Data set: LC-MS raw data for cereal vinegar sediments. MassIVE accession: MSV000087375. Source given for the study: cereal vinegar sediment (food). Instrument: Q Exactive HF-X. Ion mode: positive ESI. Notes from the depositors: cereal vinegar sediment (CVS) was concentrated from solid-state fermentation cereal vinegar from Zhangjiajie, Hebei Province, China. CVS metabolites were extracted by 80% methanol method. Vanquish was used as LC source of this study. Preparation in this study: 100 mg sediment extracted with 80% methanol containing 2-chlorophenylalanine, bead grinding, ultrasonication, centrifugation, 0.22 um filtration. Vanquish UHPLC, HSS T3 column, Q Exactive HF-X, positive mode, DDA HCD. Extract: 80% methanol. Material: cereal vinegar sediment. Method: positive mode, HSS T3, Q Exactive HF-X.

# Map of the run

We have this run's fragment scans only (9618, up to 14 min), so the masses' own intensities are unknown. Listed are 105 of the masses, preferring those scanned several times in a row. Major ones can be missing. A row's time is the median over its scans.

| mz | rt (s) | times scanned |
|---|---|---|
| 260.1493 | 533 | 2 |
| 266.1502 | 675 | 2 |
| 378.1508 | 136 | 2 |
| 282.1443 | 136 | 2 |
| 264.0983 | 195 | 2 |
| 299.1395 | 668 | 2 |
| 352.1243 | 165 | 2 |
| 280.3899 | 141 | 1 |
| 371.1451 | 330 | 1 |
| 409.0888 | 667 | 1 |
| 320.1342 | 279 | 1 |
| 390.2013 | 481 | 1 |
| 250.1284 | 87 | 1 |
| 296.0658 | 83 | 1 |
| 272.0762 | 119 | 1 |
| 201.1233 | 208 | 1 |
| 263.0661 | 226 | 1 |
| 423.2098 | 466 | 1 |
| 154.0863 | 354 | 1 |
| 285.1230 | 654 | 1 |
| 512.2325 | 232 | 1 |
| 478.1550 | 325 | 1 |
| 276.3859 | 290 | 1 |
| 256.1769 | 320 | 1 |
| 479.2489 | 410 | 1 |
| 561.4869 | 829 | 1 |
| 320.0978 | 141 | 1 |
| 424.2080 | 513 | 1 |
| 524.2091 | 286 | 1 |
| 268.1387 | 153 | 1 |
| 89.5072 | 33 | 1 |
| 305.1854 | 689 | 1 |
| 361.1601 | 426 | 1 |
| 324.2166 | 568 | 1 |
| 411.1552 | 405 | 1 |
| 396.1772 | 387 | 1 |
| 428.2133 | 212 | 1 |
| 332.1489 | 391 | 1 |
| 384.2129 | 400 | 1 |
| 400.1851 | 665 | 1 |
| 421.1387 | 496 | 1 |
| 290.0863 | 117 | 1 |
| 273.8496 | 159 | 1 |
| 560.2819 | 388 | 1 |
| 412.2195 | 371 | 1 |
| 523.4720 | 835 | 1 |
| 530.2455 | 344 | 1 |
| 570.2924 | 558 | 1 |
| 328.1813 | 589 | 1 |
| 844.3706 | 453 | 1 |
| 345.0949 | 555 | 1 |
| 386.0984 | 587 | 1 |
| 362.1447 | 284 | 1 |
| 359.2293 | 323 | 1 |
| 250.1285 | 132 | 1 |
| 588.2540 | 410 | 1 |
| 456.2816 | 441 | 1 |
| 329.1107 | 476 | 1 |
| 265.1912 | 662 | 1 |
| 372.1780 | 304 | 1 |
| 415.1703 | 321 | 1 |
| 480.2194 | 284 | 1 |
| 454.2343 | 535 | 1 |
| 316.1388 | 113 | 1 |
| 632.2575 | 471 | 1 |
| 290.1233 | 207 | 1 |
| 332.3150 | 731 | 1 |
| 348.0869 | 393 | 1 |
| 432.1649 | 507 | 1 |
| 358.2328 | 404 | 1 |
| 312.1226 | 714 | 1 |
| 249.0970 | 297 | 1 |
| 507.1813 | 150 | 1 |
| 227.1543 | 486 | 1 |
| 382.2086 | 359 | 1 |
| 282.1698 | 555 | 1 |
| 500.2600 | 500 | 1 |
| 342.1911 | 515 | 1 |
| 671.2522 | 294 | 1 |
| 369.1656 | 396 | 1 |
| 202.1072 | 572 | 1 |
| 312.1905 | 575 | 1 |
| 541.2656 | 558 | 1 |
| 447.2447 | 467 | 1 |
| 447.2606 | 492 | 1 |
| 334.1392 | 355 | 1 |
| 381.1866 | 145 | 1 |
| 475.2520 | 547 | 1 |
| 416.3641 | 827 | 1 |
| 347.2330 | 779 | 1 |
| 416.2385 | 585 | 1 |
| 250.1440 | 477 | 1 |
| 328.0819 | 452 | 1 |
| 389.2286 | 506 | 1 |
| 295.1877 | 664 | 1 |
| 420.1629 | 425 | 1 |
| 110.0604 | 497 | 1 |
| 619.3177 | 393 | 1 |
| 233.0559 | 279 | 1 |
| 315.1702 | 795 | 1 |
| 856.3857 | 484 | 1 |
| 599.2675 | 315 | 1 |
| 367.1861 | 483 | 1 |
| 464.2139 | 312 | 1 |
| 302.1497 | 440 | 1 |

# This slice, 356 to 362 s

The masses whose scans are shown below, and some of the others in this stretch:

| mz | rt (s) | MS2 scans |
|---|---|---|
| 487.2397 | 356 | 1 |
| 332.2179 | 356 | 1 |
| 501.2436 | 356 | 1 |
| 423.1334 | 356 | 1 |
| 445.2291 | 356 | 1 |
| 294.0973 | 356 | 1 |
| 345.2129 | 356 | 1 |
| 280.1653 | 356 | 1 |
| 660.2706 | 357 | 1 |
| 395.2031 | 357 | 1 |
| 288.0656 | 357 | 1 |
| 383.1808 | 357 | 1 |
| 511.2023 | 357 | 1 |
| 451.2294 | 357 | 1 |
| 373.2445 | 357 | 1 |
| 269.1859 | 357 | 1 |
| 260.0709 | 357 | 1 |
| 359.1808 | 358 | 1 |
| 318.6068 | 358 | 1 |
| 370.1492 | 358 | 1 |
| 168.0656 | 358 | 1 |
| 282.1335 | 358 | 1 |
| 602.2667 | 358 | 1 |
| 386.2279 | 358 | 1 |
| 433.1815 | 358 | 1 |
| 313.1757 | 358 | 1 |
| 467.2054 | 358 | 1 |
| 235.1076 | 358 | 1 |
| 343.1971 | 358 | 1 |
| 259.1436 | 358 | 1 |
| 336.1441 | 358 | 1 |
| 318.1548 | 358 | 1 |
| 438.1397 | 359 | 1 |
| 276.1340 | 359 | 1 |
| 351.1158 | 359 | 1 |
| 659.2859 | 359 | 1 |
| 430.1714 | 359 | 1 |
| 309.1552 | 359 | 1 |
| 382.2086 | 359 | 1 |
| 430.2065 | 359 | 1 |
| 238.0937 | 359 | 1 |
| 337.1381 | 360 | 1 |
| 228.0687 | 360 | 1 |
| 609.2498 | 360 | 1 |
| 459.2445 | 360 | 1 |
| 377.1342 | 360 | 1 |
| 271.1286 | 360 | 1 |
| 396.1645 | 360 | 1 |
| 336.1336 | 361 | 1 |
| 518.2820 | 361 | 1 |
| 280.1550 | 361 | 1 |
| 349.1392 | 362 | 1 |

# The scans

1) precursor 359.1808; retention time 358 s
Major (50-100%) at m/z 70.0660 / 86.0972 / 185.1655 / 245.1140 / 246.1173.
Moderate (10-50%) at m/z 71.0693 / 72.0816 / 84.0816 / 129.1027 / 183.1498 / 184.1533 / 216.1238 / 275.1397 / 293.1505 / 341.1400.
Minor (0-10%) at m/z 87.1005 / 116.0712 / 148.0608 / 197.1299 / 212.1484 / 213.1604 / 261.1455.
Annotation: Ion formula C16H27N2O7+; adduct and structure open. Another ion of the same compound would help confirm this. Estimated probability 0.95.
Fragment ions: 70.0660: C4H8N+; 72.0816: C4H10N+; 84.0816: C5H10N+; 86.0972: C5H12N+; 116.0712: C5H10NO2+; 129.1027: C6H13N2O+; 148.0608: C5H10NO4+; 183.1498: C10H19N2O+; 185.1655: C10H21N2O+; 197.1299: C10H17N2O2+; 213.1604: C11H21N2O2+; 216.1238: C10H18NO4+; 245.1140: C10H17N2O5+; 261.1455: C11H21N2O5+; 275.1397: C15H19N2O3+; 293.1505: C15H21N2O4+

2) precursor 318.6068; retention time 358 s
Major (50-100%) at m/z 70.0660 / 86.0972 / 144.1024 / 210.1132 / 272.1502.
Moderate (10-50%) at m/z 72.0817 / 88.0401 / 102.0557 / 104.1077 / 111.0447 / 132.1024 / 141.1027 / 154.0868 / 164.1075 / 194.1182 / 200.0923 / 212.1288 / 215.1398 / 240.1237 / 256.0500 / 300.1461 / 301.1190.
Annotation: Low-mass fragments fit 111.0447 C6H7O2+, 104.1077 C5H14NO+, 102.0557 C4H8NO2+, 88.0401 C3H6NO2+, 86.0972 C5H12N+, 72.0817 C4H10N+, 70.0660 C4H8N+.

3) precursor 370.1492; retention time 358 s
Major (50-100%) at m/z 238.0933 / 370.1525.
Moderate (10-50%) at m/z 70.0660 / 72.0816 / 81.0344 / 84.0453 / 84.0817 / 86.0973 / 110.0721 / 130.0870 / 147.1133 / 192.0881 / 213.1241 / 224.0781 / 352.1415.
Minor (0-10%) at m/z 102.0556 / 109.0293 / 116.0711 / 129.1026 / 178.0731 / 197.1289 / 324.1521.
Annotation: Ion formula probably C17H24NO8+. Another ion of the same compound would help confirm this. Estimated probability 0.76.
Fragment ions: 70.0660: C4H8N+; 72.0816: C4H10N+; 81.0344: C5H5O+; 84.0453: C4H6NO+; 84.0817: C5H10N+; 86.0973: C5H12N+; 102.0556: C4H8NO2+; 109.0293: C6H5O2+; 116.0711: C5H10NO2+; 130.0870: C6H12NO2+; 192.0881: C7H14NO5+; 224.0781: C7H14NO7+; 238.0933: C8H16NO7+; 352.1415: C17H22NO7+; 370.1525: C17H24NO8+ (precursor)

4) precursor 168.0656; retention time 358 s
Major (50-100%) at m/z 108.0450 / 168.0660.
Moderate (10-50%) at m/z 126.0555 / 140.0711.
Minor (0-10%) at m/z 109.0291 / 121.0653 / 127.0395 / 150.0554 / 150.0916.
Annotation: Ion C8H10NO3+, likely [M+H]+ of C8H9NO3; structure open. Estimated probability 0.95.
Ranked candidates for C8H9NO3 [M+H]+: 3-Hydroxyacetaminophen, CC(=O)Nc1ccc(O)c(O)c1 (0.50); N-(1-hydroxy-4-oxocyclohexa-2,5-dien-1-yl)acetamide, CC(=O)NC1(O)C=CC(=O)C=C1 (0.03); other (0.47)
Fragment ions: 108.0450: C6H6NO+; 109.0291: C6H5O2+; 126.0555: C6H8NO2+; 127.0395: C6H7O3+; 140.0711: C7H10NO2+; 168.0660: C8H10NO3+ (precursor)

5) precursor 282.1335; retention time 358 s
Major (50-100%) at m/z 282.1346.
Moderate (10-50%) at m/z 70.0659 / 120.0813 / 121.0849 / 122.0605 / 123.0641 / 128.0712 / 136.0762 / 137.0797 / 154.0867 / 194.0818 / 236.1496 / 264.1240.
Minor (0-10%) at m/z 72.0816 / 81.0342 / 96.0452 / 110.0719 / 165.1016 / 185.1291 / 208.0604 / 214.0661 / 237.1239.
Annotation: Ion C14H20NO5+, likely [M+H]+ of C14H19NO5; structure open. Estimated probability 0.78.
Fragment ions: 70.0659: C4H8N+; 72.0816: C4H10N+; 81.0342: C5H5O+; 96.0452: C5H6NO+; 120.0813: C8H10N+; 122.0605: C7H8NO+; 128.0712: C6H10NO2+; 136.0762: C8H10NO+; 154.0867: C8H12NO2+; 194.0818: C10H12NO3+; 264.1240: C14H18NO4+; 282.1346: C14H20NO5+ (precursor)

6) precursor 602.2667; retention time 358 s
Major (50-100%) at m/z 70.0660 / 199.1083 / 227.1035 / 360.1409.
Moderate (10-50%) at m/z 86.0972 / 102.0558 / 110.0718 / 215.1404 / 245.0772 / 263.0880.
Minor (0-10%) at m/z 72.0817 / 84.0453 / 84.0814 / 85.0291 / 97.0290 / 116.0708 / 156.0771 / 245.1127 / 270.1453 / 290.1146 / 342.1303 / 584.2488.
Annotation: Low-mass fragments fit 156.0771 C6H10N3O2+, 116.0708 C5H10NO2+, 110.0718 C5H8N3+, 102.0558 C4H8NO2+, 97.0290 C5H5O2+, 86.0972 C5H12N+, 85.0291 C4H5O2+, 84.0814 C5H10N+, 84.0453 C4H6NO+, 72.0817 C4H10N+, 70.0660 C4H8N+.

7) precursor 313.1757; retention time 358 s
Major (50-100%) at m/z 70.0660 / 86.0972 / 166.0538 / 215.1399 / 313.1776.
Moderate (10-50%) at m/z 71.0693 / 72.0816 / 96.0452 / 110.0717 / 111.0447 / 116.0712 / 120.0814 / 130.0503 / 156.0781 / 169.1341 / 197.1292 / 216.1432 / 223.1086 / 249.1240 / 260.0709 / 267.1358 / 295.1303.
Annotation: Ion C15H25N2O5+, likely [M+H]+ of C15H24N2O5; structure open. Estimated probability 0.71.
Fragment ions: 70.0660: C4H8N+; 72.0816: C4H10N+; 86.0972: C5H12N+; 96.0452: C5H6NO+; 111.0447: C6H7O2+; 116.0712: C5H10NO2+; 120.0814: C8H10N+; 130.0503: C5H8NO3+; 166.0538: C11H6N2+•; 169.1341: C9H17N2O+; 197.1292: C10H17N2O2+; 215.1399: C10H19N2O3+; 223.1086: C11H15N2O3+; 249.1240: C13H17N2O3+; 267.1358: C13H19N2O4+; 313.1776: C15H25N2O5+ (precursor)

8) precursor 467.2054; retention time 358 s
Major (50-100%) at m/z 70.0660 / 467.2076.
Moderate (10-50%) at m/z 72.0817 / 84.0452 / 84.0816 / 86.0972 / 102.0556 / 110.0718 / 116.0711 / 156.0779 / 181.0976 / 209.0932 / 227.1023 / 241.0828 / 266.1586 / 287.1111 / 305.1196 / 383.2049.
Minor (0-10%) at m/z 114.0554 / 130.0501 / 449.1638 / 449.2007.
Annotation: Low-mass fragments fit 130.0501 C5H8NO3+, 116.0711 C5H10NO2+, 114.0554 C5H8NO2+, 110.0718 C5H8N3+, 102.0556 C4H8NO2+, 86.0972 C5H12N+, 84.0816 C5H10N+, 84.0452 C4H6NO+, 72.0817 C4H10N+, 70.0660 C4H8N+.

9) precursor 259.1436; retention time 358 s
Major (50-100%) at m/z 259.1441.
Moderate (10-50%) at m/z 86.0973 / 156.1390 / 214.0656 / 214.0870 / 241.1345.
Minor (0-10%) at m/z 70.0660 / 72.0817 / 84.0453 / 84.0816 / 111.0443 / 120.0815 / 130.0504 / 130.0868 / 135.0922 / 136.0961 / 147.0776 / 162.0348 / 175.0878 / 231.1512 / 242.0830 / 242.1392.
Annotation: Ion formula probably C15H19N2O2+. Estimated probability 0.72.
Fragment ions: 70.0660: C4H8N+; 72.0817: C4H10N+; 84.0453: C4H6NO+; 84.0816: C5H10N+; 86.0973: C5H12N+; 111.0443: C6H7O2+; 120.0815: C8H10N+; 130.0868: C6H12NO2+; 135.0922: C8H11N2+; 175.0878: C10H11N2O+; 214.0870: C13H12NO2+; 231.1512: C14H19N2O+; 241.1345: C15H17N2O+; 259.1441: C15H19N2O2+ (precursor)

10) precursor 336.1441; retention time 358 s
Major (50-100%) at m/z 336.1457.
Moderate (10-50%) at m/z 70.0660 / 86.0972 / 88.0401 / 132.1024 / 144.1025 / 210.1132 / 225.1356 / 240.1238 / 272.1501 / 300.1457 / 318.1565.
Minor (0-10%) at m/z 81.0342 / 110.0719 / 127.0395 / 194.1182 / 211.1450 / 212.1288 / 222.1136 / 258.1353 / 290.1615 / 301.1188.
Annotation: Ion formula probably C17H22NO6+. Estimated probability 0.56.
Fragment ions: 70.0660: C4H8N+; 81.0342: C5H5O+; 86.0972: C5H12N+; 88.0401: C3H6NO2+; 127.0395: C6H7O3+; 132.1024: C6H14NO2+; 144.1025: C7H14NO2+; 194.1182: C11H16NO2+; 210.1132: C11H16NO3+; 212.1288: C11H18NO3+; 222.1136: C12H16NO3+; 240.1238: C12H18NO4+; 336.1457: C17H22NO6+ (precursor)

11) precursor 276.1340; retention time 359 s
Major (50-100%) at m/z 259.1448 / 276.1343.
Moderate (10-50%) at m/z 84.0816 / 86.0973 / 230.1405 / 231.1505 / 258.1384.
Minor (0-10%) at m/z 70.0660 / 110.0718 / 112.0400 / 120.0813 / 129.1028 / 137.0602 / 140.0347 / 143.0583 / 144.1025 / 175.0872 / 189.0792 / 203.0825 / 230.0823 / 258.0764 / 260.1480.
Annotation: Ion formula probably C14H18N3O3+. This spectrum alone may not be enough to confirm it.

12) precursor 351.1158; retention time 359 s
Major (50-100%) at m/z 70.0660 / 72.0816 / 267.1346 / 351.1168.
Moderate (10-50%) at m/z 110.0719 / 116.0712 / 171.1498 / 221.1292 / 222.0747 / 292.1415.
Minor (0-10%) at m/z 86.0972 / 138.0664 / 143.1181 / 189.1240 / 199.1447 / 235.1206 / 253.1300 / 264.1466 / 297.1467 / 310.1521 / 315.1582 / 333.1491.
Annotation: Neutral losses: C5H7NO3 to 222.0747. Low-mass fragments fit 116.0712 C5H10NO2+, 110.0719 C5H8N3+, 86.0972 C5H12N+, 72.0816 C4H10N+, 70.0660 C4H8N+. Candidate ion formulas, none certain: C14H20N2NaO7+, score 0.29.

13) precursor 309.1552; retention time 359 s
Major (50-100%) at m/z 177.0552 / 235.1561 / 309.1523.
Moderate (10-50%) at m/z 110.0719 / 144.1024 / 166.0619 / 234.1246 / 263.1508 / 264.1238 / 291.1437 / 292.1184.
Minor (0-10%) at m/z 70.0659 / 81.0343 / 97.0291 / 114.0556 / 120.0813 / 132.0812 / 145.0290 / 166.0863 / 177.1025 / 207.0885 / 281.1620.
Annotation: Neutral losses: CH2O2 to 263.1508, C2H2O3 to 235.1561, C2H5NO2 to 234.1246. Candidate ion formulas, none certain: C14H21N4O4+, score 0.77. The first would be C14H20N4O4 as [M+H]+. Assuming C14H21N4O4+: assigned ions: 281.1620 C13H21N4O3+, 263.1508 C13H19N4O2+, 235.1561 C12H19N4O+, 234.1246 C12H16N3O2+, 207.0885 C9H11N4O2+, 177.1025 C10H13N2O+, 177.0552 C10H9O3+, 166.0863 C9H12NO2+, 166.0619 C7H8N3O2+, 145.0290 C9H5O2+, 144.1024 C7H14NO2+, 132.0812 C9H10N+, 120.0813 C8H10N+, 114.0556 C5H8NO2+, 110.0719 C5H8N3+, 97.0291 C5H5O2+, 81.0343 C5H5O+, 70.0659 C4H8N+.

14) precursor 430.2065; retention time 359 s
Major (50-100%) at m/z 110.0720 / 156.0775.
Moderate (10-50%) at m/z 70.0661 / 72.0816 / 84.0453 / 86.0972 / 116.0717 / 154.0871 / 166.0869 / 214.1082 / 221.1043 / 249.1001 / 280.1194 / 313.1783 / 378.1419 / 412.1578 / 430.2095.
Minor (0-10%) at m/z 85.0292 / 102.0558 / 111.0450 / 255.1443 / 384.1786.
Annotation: Low-mass fragments fit 156.0775 C6H10N3O2+, 154.0871 C8H12NO2+, 116.0717 C5H10NO2+, 111.0450 C6H7O2+, 110.0720 C5H8N3+, 102.0558 C4H8NO2+, 86.0972 C5H12N+, 85.0292 C4H5O2+, 84.0453 C4H6NO+, 72.0816 C4H10N+, 70.0661 C4H8N+.

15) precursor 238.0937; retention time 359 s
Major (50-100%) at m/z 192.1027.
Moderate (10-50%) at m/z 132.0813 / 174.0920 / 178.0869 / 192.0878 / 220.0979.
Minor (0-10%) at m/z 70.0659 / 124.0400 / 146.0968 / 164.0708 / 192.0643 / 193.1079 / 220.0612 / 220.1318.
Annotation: Ion formula probably C9H12N5O3+. This spectrum alone may not be enough to confirm it. Some main peaks are unassigned, so the spectrum may be mixed.

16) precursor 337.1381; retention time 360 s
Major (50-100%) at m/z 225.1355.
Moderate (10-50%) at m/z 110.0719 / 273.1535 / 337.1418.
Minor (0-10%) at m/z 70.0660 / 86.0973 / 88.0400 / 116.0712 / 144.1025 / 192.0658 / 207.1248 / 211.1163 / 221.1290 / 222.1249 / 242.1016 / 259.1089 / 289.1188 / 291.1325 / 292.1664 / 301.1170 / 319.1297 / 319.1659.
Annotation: Ion formula probably C16H21N2O6+. This scan alone may not settle the call.

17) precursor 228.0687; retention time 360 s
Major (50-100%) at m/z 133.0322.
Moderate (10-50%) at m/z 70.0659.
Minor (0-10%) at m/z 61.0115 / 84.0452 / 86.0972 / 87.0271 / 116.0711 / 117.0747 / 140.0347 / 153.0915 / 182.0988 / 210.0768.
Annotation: Ion formula probably C10H14NO3S+. Estimated probability 0.70.
Ranked candidates for C10H14NO3S [M]+: CSCCC(C(=O)O)[n+]1cccc(O)c1 (in silico) (0.17); other (0.83)
Fragment ions: 70.0659: C4H8N+; 87.0271: C4H7S+; 116.0711: C5H10NO2+; 133.0322: C5H9O2S+; 153.0915: C9H13O2+

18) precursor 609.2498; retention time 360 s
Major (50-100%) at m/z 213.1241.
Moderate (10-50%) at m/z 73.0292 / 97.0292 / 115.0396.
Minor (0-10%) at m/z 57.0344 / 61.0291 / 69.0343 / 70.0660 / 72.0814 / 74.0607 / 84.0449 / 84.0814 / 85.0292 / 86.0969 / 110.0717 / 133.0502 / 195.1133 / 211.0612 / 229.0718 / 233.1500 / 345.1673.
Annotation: Candidate ion formulas, none certain: C25H41N2O15+, score 0.63. Assuming C25H41N2O15+: fragments: 345.1673 C15H25N2O7+, 213.1241 C10H17N2O3+, 211.0612 C10H11O5+, 133.0502 C5H9O4+, 115.0396 C5H7O3+, 97.0292 C5H5O2+, 85.0292 C4H5O2+, 73.0292 C3H5O2+, 70.0660 C4H8N+, 69.0343 C4H5O+, 57.0344 C3H5O+.

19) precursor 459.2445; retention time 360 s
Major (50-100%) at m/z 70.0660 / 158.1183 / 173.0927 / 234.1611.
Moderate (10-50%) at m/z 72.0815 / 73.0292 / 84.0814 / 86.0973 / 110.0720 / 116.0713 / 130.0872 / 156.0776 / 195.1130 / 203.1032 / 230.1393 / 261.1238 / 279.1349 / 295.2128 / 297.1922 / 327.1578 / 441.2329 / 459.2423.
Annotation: Neutral losses: C6H10O5 to 297.1922. Candidate ion formulas, none certain: C20H35N4O8+, score 0.55. The first would be C20H34N4O8 as [M+H]+. Assuming C20H35N4O8+: fragment formulas: 327.1578 C15H23N2O6+, 297.1922 C13H29O7+, 295.2128 C14H31O6+, 279.1349 C14H19N2O4+, 234.1611 C13H20N3O+, 230.1393 C11H20NO4+, 203.1032 C8H15N2O4+, 195.1130 C10H15N2O2+, 173.0927 C7H13N2O3+, 158.1183 C8H16NO2+, 156.0776 C6H10N3O2+, 130.0872 C6H12NO2+, 116.0713 C5H10NO2+, 110.0720 C5H8N3+, 86.0973 C5H12N+, 84.0814 C5H10N+, 73.0292 C3H5O2+, 72.0815 C4H10N+, 70.0660 C4H8N+.

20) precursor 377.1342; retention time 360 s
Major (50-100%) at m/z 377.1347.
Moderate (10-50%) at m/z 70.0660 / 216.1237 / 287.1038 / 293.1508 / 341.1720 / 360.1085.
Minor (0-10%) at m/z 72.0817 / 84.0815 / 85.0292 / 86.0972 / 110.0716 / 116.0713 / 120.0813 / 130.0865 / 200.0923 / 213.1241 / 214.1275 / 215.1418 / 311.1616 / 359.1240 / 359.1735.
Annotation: Ion formula probably C18H21N2O7+. Estimated probability 0.74.
Fragment ions: 70.0660: C4H8N+; 72.0817: C4H10N+; 84.0815: C5H10N+; 85.0292: C4H5O2+; 86.0972: C5H12N+; 116.0713: C5H10NO2+; 120.0813: C8H10N+; 130.0865: C6H12NO2+; 200.0923: C9H14NO4+; 213.1241: C10H17N2O3+; 287.1038: C15H15N2O4+; 293.1508: C15H21N2O4+; 360.1085: C18H18NO7+; 377.1347: C18H21N2O7+ (precursor)

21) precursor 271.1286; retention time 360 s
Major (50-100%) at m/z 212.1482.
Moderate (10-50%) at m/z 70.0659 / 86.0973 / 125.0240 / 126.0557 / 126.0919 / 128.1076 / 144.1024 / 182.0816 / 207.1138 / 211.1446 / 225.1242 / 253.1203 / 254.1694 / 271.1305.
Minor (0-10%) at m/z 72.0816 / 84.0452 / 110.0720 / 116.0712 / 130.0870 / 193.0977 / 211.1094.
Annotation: Ion formula probably C12H19N2O5+. This scan alone may not settle the call. Estimated probability 0.83.
Fragment ions: 70.0659: C4H8N+; 72.0816: C4H10N+; 84.0452: C4H6NO+; 86.0973: C5H12N+; 116.0712: C5H10NO2+; 125.0240: C6H5O3+; 126.0557: C6H8NO2+; 126.0919: C7H12NO+; 128.1076: C7H14NO+; 130.0870: C6H12NO2+; 144.1024: C7H14NO2+; 182.0816: C9H12NO3+; 193.0977: C10H13N2O2+; 207.1138: C11H15N2O2+; 211.1094: C10H15N2O3+; 225.1242: C11H17N2O3+; 253.1203: C12H17N2O4+; 271.1305: C12H19N2O5+ (precursor)

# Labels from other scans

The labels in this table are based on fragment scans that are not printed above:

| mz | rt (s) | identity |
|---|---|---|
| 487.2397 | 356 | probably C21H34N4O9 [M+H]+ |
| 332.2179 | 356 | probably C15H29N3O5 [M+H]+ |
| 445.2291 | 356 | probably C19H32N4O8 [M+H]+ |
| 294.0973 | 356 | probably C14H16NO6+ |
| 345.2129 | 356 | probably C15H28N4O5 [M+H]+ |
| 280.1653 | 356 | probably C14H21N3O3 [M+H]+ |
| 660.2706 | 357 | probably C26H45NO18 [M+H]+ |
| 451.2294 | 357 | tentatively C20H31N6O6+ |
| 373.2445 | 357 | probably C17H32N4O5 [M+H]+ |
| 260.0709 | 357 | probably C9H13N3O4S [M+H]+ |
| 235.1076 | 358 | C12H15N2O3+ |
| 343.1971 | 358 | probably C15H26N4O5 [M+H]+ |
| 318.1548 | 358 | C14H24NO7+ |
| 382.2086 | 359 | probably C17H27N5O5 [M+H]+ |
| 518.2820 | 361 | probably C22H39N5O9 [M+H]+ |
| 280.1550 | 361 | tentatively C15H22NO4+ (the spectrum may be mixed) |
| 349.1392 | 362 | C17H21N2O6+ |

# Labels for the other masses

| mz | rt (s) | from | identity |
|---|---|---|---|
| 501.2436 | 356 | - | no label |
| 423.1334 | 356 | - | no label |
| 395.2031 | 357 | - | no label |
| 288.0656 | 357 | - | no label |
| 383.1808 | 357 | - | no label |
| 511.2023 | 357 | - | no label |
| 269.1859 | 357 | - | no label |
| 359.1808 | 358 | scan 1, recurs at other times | probably C16H27N2O7+ (perhaps background, or a peak's tail) |
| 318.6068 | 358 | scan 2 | no label |
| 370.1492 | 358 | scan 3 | tentatively C17H24NO8+ |
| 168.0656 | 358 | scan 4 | probably C8H9NO3 [M+H]+ |
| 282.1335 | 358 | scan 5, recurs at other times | probably C14H19NO5 [M+H]+ (perhaps background, or a peak's tail) |
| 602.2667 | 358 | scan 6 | no label |
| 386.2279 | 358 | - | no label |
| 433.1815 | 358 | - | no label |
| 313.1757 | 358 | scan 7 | probably C15H24N2O5 [M+H]+ |
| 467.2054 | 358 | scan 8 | no label |
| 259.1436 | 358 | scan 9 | tentatively C15H19N2O2+ |
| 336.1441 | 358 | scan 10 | tentatively C17H22NO6+ |
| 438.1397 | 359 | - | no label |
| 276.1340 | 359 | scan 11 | tentatively C14H18N3O3+ |
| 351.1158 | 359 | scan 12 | no label |
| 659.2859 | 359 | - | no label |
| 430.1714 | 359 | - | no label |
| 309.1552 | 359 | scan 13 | no label |
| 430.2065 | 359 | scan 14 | no label |
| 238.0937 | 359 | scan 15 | tentatively C9H12N5O3+ (the spectrum may be mixed) |
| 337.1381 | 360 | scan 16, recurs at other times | tentatively C16H21N2O6+ (perhaps background, or a peak's tail) |
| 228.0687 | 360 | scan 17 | tentatively C10H14NO3S+ |
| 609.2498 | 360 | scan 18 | no label |
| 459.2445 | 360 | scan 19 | no label |
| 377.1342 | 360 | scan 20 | tentatively C18H21N2O7+ |
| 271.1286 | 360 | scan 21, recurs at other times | tentatively C12H19N2O5+ (perhaps background, or a peak's tail) |
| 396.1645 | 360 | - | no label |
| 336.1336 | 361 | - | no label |